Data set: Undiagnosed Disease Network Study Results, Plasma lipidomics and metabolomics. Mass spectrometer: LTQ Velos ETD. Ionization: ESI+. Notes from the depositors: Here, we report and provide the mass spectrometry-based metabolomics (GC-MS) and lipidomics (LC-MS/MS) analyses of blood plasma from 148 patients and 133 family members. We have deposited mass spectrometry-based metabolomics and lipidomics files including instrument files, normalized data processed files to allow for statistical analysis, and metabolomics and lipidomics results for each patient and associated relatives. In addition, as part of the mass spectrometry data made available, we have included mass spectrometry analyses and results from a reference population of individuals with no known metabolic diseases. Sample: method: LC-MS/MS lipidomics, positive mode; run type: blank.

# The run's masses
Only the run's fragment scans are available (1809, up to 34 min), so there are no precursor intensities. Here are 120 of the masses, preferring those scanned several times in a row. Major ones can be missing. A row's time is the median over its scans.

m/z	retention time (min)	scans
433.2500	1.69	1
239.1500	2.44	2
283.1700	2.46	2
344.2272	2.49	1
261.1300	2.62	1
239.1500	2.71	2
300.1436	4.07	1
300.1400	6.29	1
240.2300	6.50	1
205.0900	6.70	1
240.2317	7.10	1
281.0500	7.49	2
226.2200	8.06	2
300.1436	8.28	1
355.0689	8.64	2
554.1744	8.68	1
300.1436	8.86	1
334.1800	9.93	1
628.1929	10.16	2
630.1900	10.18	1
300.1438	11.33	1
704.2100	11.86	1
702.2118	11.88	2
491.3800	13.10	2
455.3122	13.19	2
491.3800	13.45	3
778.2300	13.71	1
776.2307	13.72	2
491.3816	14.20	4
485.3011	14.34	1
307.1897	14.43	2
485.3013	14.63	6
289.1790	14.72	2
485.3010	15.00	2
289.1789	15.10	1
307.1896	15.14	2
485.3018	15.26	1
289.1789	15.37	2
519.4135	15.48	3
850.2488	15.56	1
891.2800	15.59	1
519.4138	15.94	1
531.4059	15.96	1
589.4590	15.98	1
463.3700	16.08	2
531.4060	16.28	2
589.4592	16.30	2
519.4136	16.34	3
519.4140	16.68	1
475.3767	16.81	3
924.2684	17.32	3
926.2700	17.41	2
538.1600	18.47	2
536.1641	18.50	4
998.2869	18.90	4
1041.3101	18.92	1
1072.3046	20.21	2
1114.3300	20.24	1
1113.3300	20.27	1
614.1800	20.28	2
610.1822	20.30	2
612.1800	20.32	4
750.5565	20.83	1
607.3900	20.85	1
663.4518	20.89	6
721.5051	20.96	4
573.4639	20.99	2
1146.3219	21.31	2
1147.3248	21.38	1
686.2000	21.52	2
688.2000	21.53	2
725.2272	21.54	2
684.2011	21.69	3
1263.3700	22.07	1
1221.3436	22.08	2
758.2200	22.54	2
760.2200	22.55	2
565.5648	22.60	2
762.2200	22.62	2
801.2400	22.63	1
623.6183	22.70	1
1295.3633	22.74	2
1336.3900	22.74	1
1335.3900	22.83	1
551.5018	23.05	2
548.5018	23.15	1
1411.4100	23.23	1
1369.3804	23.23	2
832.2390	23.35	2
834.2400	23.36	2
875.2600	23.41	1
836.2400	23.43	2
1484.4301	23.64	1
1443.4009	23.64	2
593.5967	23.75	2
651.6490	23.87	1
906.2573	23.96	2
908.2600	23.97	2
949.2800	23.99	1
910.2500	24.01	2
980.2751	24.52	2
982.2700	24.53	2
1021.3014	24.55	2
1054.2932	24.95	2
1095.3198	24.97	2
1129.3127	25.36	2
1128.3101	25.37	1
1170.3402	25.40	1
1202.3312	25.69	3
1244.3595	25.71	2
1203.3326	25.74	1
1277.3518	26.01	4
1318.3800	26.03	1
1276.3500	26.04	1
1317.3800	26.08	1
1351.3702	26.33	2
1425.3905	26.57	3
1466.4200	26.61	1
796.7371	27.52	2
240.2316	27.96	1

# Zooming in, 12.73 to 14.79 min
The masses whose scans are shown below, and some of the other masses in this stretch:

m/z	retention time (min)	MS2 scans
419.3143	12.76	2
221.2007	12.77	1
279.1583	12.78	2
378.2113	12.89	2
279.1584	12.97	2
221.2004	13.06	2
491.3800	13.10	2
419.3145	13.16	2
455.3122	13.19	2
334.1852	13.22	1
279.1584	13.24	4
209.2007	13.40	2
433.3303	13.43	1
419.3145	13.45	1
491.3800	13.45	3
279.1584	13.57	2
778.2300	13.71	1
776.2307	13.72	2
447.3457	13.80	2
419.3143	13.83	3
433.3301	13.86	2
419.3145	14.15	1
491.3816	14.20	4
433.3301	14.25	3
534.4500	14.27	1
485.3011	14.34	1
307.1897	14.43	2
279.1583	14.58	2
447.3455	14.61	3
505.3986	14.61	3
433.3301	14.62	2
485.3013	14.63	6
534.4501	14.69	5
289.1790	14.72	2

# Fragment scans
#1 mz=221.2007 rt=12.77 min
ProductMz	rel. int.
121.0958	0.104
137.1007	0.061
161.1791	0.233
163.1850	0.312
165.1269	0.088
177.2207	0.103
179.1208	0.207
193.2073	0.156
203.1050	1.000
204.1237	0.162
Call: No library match. No formula scored well. Losses from the precursor: CO to 193.2073, C2H4O2 to 161.1791.

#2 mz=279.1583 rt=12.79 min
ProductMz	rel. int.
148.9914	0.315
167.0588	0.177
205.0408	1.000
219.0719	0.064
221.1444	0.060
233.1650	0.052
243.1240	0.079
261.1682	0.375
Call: The ion is C16H23O4+. This scan alone may not settle the call. Much of the strong signal is not assigned to this ion.

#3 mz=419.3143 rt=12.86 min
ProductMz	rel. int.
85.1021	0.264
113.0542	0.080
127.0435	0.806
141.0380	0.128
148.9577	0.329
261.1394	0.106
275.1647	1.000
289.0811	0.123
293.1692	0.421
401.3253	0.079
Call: Tentative composition C26H43O4+. Much of the strong signal is not assigned to this ion.

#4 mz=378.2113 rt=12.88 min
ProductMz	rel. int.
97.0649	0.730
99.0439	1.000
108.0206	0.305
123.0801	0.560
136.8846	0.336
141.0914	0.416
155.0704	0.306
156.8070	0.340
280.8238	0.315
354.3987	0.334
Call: Likely formula C17H28O8 ([M+NH4]+, ion C17H32NO8+). This scan alone may not settle the call.
Ranked candidates for C17H28O8 [M+NH4]+: C(OCC(COCC1CO1)(COCC1CO1)COCC1CO1)C1CO1 30%; CCC(=O)OCC(COC(=O)CC)(COC(=O)CC)COC(=O)CC 4%; other 66%
Fragment ions: 97.0649 C6H9O+; 99.0439 C5H7O2+; 108.0206 C6H4O2+•; 123.0801 C8H11O+; 141.0914 C8H13O2+; 155.0704 C8H11O3+

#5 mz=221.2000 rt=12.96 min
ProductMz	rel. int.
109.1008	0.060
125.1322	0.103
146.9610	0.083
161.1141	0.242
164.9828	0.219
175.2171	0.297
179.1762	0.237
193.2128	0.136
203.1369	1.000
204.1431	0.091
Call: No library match. No formula scored well. Fragments with one fitting formula: 125.1322 C9H17+, 109.1008 C8H13+.

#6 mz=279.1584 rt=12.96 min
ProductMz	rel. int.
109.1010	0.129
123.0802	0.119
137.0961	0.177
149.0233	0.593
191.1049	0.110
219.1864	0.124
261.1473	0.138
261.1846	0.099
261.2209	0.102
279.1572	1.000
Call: Likely formula C16H22O4 ([M+H]+, ion C16H23O4+).
Fragment ions: 109.1010 C8H13+; 123.0802 C8H11O+; 137.0961 C9H13O+; 149.0233 C8H5O3+; 261.1473 C16H21O3+ (H2O lost); 279.1572 C16H23O4+ (precursor)

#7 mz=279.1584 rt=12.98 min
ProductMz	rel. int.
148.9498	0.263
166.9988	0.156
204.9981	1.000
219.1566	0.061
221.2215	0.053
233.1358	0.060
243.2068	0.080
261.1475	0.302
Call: The ion is C16H23O4+. This scan alone may not settle the call. Much of the strong signal is not assigned to this ion.

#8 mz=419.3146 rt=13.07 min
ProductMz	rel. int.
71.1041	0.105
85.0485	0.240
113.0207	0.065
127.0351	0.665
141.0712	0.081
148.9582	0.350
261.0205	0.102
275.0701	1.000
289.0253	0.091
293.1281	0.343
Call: The ion is C26H43O4+. This scan alone may not settle the call. Much of the strong signal is not assigned to this ion.

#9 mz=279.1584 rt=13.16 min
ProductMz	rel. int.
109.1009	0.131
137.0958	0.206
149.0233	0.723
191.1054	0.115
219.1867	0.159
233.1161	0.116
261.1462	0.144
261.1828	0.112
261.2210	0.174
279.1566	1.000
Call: Likely formula C16H22O4 ([M+H]+, ion C16H23O4+).
Ranked candidates for C16H22O4 [M+H]+: Dibutyl phthalate, CCCCOC(=O)c1ccccc1C(=O)OCCCC 16%; Octyl hydrogen phthalate, CCCCCCCCOC(=O)c1ccccc1C(=O)O 4%; other 80%
Fragment ions: 109.1009 C8H13+; 137.0958 C9H13O+; 149.0233 C8H5O3+; 191.1054 C12H15O2+ (C4H8O2 lost); 233.1161 C14H17O3+ (C2H6O lost); 279.1566 C16H23O4+ (precursor)

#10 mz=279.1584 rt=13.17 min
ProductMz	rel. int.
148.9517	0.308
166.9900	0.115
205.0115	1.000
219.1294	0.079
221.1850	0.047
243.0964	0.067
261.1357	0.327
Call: The ion is C16H23O4+. This scan alone may not settle the call. Much of the strong signal is not assigned to this ion.

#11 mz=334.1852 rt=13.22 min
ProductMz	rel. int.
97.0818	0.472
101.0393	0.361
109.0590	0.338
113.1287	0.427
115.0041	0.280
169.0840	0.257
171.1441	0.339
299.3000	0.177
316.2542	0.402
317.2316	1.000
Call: Tentative composition C15H28NO7+. This scan alone may not settle the call. Much of the strong signal is not assigned to this ion.

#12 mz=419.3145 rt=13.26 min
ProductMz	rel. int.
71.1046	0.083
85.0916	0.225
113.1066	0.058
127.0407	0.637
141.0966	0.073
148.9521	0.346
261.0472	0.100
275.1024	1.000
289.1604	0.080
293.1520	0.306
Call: The ion is C26H43O4+. This scan alone may not settle the call. Much of the strong signal is not assigned to this ion.

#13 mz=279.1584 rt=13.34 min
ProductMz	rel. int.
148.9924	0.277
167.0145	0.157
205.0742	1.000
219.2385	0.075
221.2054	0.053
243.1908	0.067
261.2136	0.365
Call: The ion is C16H23O4+. This scan alone may not settle the call. Much of the strong signal is not assigned to this ion.

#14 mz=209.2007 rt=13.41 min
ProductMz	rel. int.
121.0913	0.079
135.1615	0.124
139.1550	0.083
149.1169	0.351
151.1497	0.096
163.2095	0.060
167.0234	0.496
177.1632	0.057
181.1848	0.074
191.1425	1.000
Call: The ion is C13H25N2+. This scan alone may not settle the call. Much of the strong signal is not assigned to this ion.

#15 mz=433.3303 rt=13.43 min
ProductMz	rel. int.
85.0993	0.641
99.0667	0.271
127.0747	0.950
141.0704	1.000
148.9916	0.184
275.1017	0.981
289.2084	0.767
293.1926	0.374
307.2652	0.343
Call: Tentative composition C27H45O4+. This scan alone may not settle the call. Much of the strong signal is not assigned to this ion.

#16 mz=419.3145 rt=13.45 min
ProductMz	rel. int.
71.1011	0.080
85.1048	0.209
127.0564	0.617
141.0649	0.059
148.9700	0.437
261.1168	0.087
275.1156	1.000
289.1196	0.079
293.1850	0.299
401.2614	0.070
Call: Tentative composition C26H43O4+. This scan alone may not settle the call. Much of the strong signal is not assigned to this ion.

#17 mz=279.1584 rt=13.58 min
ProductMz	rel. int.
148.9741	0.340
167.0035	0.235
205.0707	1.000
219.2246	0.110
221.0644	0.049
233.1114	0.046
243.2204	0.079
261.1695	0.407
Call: The ion is C16H23O4+. This scan alone may not settle the call. Much of the strong signal is not assigned to this ion.

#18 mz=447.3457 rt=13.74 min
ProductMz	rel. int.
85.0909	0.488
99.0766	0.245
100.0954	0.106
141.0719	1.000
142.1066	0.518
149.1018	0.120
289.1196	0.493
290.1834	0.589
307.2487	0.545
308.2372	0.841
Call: Tentative composition C28H47O4+. Much of the strong signal is not assigned to this ion.

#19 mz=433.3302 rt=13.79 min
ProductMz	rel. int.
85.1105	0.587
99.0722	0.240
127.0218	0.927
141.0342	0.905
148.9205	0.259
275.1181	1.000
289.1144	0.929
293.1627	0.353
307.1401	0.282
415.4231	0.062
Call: Tentative composition C27H45O4+. This scan alone may not settle the call. Much of the strong signal is not assigned to this ion.

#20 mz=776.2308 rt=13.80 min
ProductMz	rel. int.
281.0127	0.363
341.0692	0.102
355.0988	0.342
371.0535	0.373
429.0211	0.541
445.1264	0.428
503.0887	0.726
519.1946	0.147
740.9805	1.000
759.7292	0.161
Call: Likely siloxane background ion. This scan alone may not settle the call.

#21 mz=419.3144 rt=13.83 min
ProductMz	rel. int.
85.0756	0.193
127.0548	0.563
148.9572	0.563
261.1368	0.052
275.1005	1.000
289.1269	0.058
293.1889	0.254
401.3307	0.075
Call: Tentative composition C26H43O4+. This scan alone may not settle the call. Much of the strong signal is not assigned to this ion.

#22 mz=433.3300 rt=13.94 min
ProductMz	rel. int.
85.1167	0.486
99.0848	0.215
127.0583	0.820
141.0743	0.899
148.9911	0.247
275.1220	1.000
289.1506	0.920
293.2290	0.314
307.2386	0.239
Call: Tentative composition C27H45O4+. This scan alone may not settle the call. Much of the strong signal is not assigned to this ion.

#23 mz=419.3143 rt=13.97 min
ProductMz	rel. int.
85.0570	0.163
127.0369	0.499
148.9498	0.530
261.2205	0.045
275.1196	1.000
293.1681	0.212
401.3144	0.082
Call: The ion is C26H43O4+. This scan alone may not settle the call. Much of the strong signal is not assigned to this ion.

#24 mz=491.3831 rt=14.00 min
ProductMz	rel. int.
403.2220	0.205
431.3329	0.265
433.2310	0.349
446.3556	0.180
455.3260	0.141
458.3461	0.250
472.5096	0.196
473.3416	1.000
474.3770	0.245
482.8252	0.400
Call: Tentative composition C29H51N2O4+. This scan alone may not settle the call. Much of the strong signal is not assigned to this ion.

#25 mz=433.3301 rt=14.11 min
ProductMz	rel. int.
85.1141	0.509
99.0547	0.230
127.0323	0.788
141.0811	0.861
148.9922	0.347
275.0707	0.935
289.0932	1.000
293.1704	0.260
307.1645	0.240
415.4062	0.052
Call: Tentative composition C27H45O4+. This scan alone may not settle the call. Much of the strong signal is not assigned to this ion.

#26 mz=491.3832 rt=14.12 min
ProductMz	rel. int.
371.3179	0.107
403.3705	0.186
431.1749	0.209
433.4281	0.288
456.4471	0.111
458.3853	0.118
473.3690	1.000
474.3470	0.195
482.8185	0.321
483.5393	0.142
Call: Tentative composition C29H51N2O4+.

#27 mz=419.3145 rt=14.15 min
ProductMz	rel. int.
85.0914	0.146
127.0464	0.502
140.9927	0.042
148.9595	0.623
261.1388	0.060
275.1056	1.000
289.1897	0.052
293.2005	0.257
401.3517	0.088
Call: Tentative composition C26H43O4+. This scan alone may not settle the call. Much of the strong signal is not assigned to this ion.

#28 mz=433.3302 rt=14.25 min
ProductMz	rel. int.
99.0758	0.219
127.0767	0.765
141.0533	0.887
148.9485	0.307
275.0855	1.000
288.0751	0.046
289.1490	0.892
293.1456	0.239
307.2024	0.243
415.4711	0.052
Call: Tentative composition C27H45O4+. This scan alone may not settle the call. Much of the strong signal is not assigned to this ion.

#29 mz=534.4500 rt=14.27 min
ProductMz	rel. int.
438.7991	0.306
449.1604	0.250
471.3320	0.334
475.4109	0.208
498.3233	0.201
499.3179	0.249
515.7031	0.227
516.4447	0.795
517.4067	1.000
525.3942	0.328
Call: Tentative composition C33H60NO4+. Much of the strong signal is not assigned to this ion.

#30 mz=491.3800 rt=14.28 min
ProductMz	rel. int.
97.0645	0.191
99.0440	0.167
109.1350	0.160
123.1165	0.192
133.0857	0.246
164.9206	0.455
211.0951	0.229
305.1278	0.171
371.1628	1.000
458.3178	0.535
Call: Tentative composition C29H51N2O4+. This scan alone may not settle the call.

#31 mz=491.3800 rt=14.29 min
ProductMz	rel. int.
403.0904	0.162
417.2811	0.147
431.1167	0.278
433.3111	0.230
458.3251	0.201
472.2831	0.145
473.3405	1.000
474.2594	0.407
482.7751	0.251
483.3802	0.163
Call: Tentative composition C29H51N2O4+. This scan alone may not settle the call. Much of the strong signal is not assigned to this ion.

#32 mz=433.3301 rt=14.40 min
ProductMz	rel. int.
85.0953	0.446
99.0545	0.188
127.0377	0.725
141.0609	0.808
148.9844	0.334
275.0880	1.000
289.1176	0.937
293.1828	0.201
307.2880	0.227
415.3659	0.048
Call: Tentative composition C27H45O4+. This scan alone may not settle the call. Much of the strong signal is not assigned to this ion.

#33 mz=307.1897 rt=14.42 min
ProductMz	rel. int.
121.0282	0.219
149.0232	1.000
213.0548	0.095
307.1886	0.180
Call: Tentative composition C18H27O4+. This spectrum alone may not be enough to confirm it.
Fragment ions: 121.0282 C7H5O2+; 149.0232 C8H5O3+; 307.1886 C18H27O4+ (precursor)

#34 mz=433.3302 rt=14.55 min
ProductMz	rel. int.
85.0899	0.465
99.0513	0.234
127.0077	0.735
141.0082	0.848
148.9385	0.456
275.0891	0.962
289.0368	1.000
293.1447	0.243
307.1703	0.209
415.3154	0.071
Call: Tentative composition C27H45O4+. This scan alone may not settle the call. Much of the strong signal is not assigned to this ion.

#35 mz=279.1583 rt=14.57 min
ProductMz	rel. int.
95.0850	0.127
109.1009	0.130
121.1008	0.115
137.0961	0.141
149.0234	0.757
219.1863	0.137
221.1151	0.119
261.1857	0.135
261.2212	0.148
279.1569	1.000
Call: Likely formula C16H22O4 ([M+H]+, ion C16H23O4+).
Ranked candidates for C16H22O4 [M+H]+: Dibutyl phthalate, CCCCOC(=O)c1ccccc1C(=O)OCCCC 16%; Octyl hydrogen phthalate, CCCCCCCCOC(=O)c1ccccc1C(=O)O 7%; MEHP, CCCCC(CC)COC(=O)c1ccccc1C(=O)O 5%; Diisobutyl phthalate, CC(C)COC(=O)c1ccccc1C(=O)OCC(C)C 3%; other 69%
Fragment ions: 95.0850 C7H11+; 109.1009 C8H13+; 121.1008 C9H13+; 137.0961 C9H13O+; 149.0234 C8H5O3+; 279.1569 C16H23O4+ (precursor)

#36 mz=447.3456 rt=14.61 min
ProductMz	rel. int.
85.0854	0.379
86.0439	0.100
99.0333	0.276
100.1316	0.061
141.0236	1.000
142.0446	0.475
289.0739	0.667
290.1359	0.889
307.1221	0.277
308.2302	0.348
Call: Tentative composition C28H47O4+. This scan alone may not settle the call. Much of the strong signal is not assigned to this ion.

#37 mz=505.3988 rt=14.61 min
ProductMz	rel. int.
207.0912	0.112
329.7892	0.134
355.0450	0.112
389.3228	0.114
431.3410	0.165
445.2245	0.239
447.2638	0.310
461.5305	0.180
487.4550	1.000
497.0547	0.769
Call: Tentative composition C30H53N2O4+. This scan alone may not settle the call. Much of the strong signal is not assigned to this ion.

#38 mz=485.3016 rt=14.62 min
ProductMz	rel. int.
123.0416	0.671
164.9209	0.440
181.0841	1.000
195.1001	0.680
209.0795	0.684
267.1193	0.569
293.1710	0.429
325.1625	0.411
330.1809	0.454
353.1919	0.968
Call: Tentative composition C28H46KO4+. Another ion of the same compound would help confirm this.

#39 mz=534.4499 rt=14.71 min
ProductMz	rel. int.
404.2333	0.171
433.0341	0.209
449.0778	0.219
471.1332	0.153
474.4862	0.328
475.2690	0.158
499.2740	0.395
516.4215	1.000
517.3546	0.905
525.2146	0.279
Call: Tentative composition C33H60NO4+. Much of the strong signal is not assigned to this ion.

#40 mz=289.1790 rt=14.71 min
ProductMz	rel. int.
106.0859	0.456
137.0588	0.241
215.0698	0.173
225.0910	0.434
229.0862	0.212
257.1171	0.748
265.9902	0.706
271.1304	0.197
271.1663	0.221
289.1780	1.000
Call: Tentative composition C18H25O3+. This spectrum alone may not be enough to confirm it.

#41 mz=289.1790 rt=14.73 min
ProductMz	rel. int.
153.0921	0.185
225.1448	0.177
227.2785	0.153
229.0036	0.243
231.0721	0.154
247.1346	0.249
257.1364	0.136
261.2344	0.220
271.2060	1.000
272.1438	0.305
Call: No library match. No formula scored well. Fragments with one fitting formula: 153.0921 C9H13O2+.

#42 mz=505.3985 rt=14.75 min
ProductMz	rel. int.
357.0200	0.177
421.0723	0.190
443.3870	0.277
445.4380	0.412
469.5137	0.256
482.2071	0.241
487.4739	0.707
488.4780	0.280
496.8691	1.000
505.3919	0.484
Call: Tentative composition C30H53N2O4+. This scan alone may not settle the call. Much of the strong signal is not assigned to this ion.

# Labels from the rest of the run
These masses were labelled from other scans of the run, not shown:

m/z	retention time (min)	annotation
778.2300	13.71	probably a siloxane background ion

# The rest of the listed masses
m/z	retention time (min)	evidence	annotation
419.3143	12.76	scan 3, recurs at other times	tentatively C26H43O4+ (the spectrum may be mixed) (perhaps background, or a peak's tail)
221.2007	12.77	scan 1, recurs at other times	not assigned (perhaps background, or a peak's tail)
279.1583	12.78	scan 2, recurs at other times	probably C16H23O4+ (the spectrum may be mixed) (perhaps background, or a peak's tail)
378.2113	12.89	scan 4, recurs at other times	probably C17H28O8 [M+NH4]+ (perhaps background, or a peak's tail)
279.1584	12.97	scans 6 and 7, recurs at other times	probably C16H22O4 [M+H]+ (perhaps background, or a peak's tail)
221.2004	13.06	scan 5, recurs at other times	not assigned (perhaps background, or a peak's tail)
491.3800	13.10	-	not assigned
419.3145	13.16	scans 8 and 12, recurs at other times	probably C26H43O4+ (the spectrum may be mixed) (perhaps background, or a peak's tail)
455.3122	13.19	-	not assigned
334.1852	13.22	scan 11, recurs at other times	tentatively C15H28NO7+ (the spectrum may be mixed) (perhaps background, or a peak's tail)
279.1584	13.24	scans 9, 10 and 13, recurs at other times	probably C16H22O4 [M+H]+ (perhaps background, or a peak's tail)
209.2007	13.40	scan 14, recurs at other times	probably C13H25N2+ (the spectrum may be mixed) (perhaps background, or a peak's tail)
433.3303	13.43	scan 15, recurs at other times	tentatively C27H45O4+ (the spectrum may be mixed) (perhaps background, or a peak's tail)
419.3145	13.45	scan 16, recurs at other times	tentatively C26H43O4+ (the spectrum may be mixed) (perhaps background, or a peak's tail)
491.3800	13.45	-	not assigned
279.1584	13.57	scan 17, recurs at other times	probably C16H23O4+ (the spectrum may be mixed) (perhaps background, or a peak's tail)
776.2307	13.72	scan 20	probably a siloxane background ion
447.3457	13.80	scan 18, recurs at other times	tentatively C28H47O4+ (the spectrum may be mixed) (perhaps background, or a peak's tail)
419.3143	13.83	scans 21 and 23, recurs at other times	tentatively C26H43O4+ (the spectrum may be mixed) (perhaps background, or a peak's tail)
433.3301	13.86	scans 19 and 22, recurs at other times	tentatively C27H45O4+ (the spectrum may be mixed) (perhaps background, or a peak's tail)
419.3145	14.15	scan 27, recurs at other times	tentatively C26H43O4+ (the spectrum may be mixed) (perhaps background, or a peak's tail)
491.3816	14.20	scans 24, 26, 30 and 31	tentatively C29H51N2O4+ (the spectrum may be mixed)
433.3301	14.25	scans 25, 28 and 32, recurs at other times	tentatively C27H45O4+ (the spectrum may be mixed) (perhaps background, or a peak's tail)
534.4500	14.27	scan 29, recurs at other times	tentatively C33H60NO4+ (the spectrum may be mixed) (perhaps background, or a peak's tail)
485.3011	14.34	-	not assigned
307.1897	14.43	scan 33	tentatively C18H27O4+
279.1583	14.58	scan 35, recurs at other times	probably C16H22O4 [M+H]+ (perhaps background, or a peak's tail)
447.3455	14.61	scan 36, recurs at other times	tentatively C28H47O4+ (the spectrum may be mixed) (perhaps background, or a peak's tail)
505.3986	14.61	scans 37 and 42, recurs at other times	tentatively C30H53N2O4+ (the spectrum may be mixed) (perhaps background, or a peak's tail)
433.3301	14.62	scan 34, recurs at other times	tentatively C27H45O4+ (the spectrum may be mixed) (perhaps background, or a peak's tail)
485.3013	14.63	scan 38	tentatively C28H46KO4+
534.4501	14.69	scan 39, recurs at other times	tentatively C33H60NO4+ (the spectrum may be mixed) (perhaps background, or a peak's tail)
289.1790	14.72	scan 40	tentatively C18H25O3+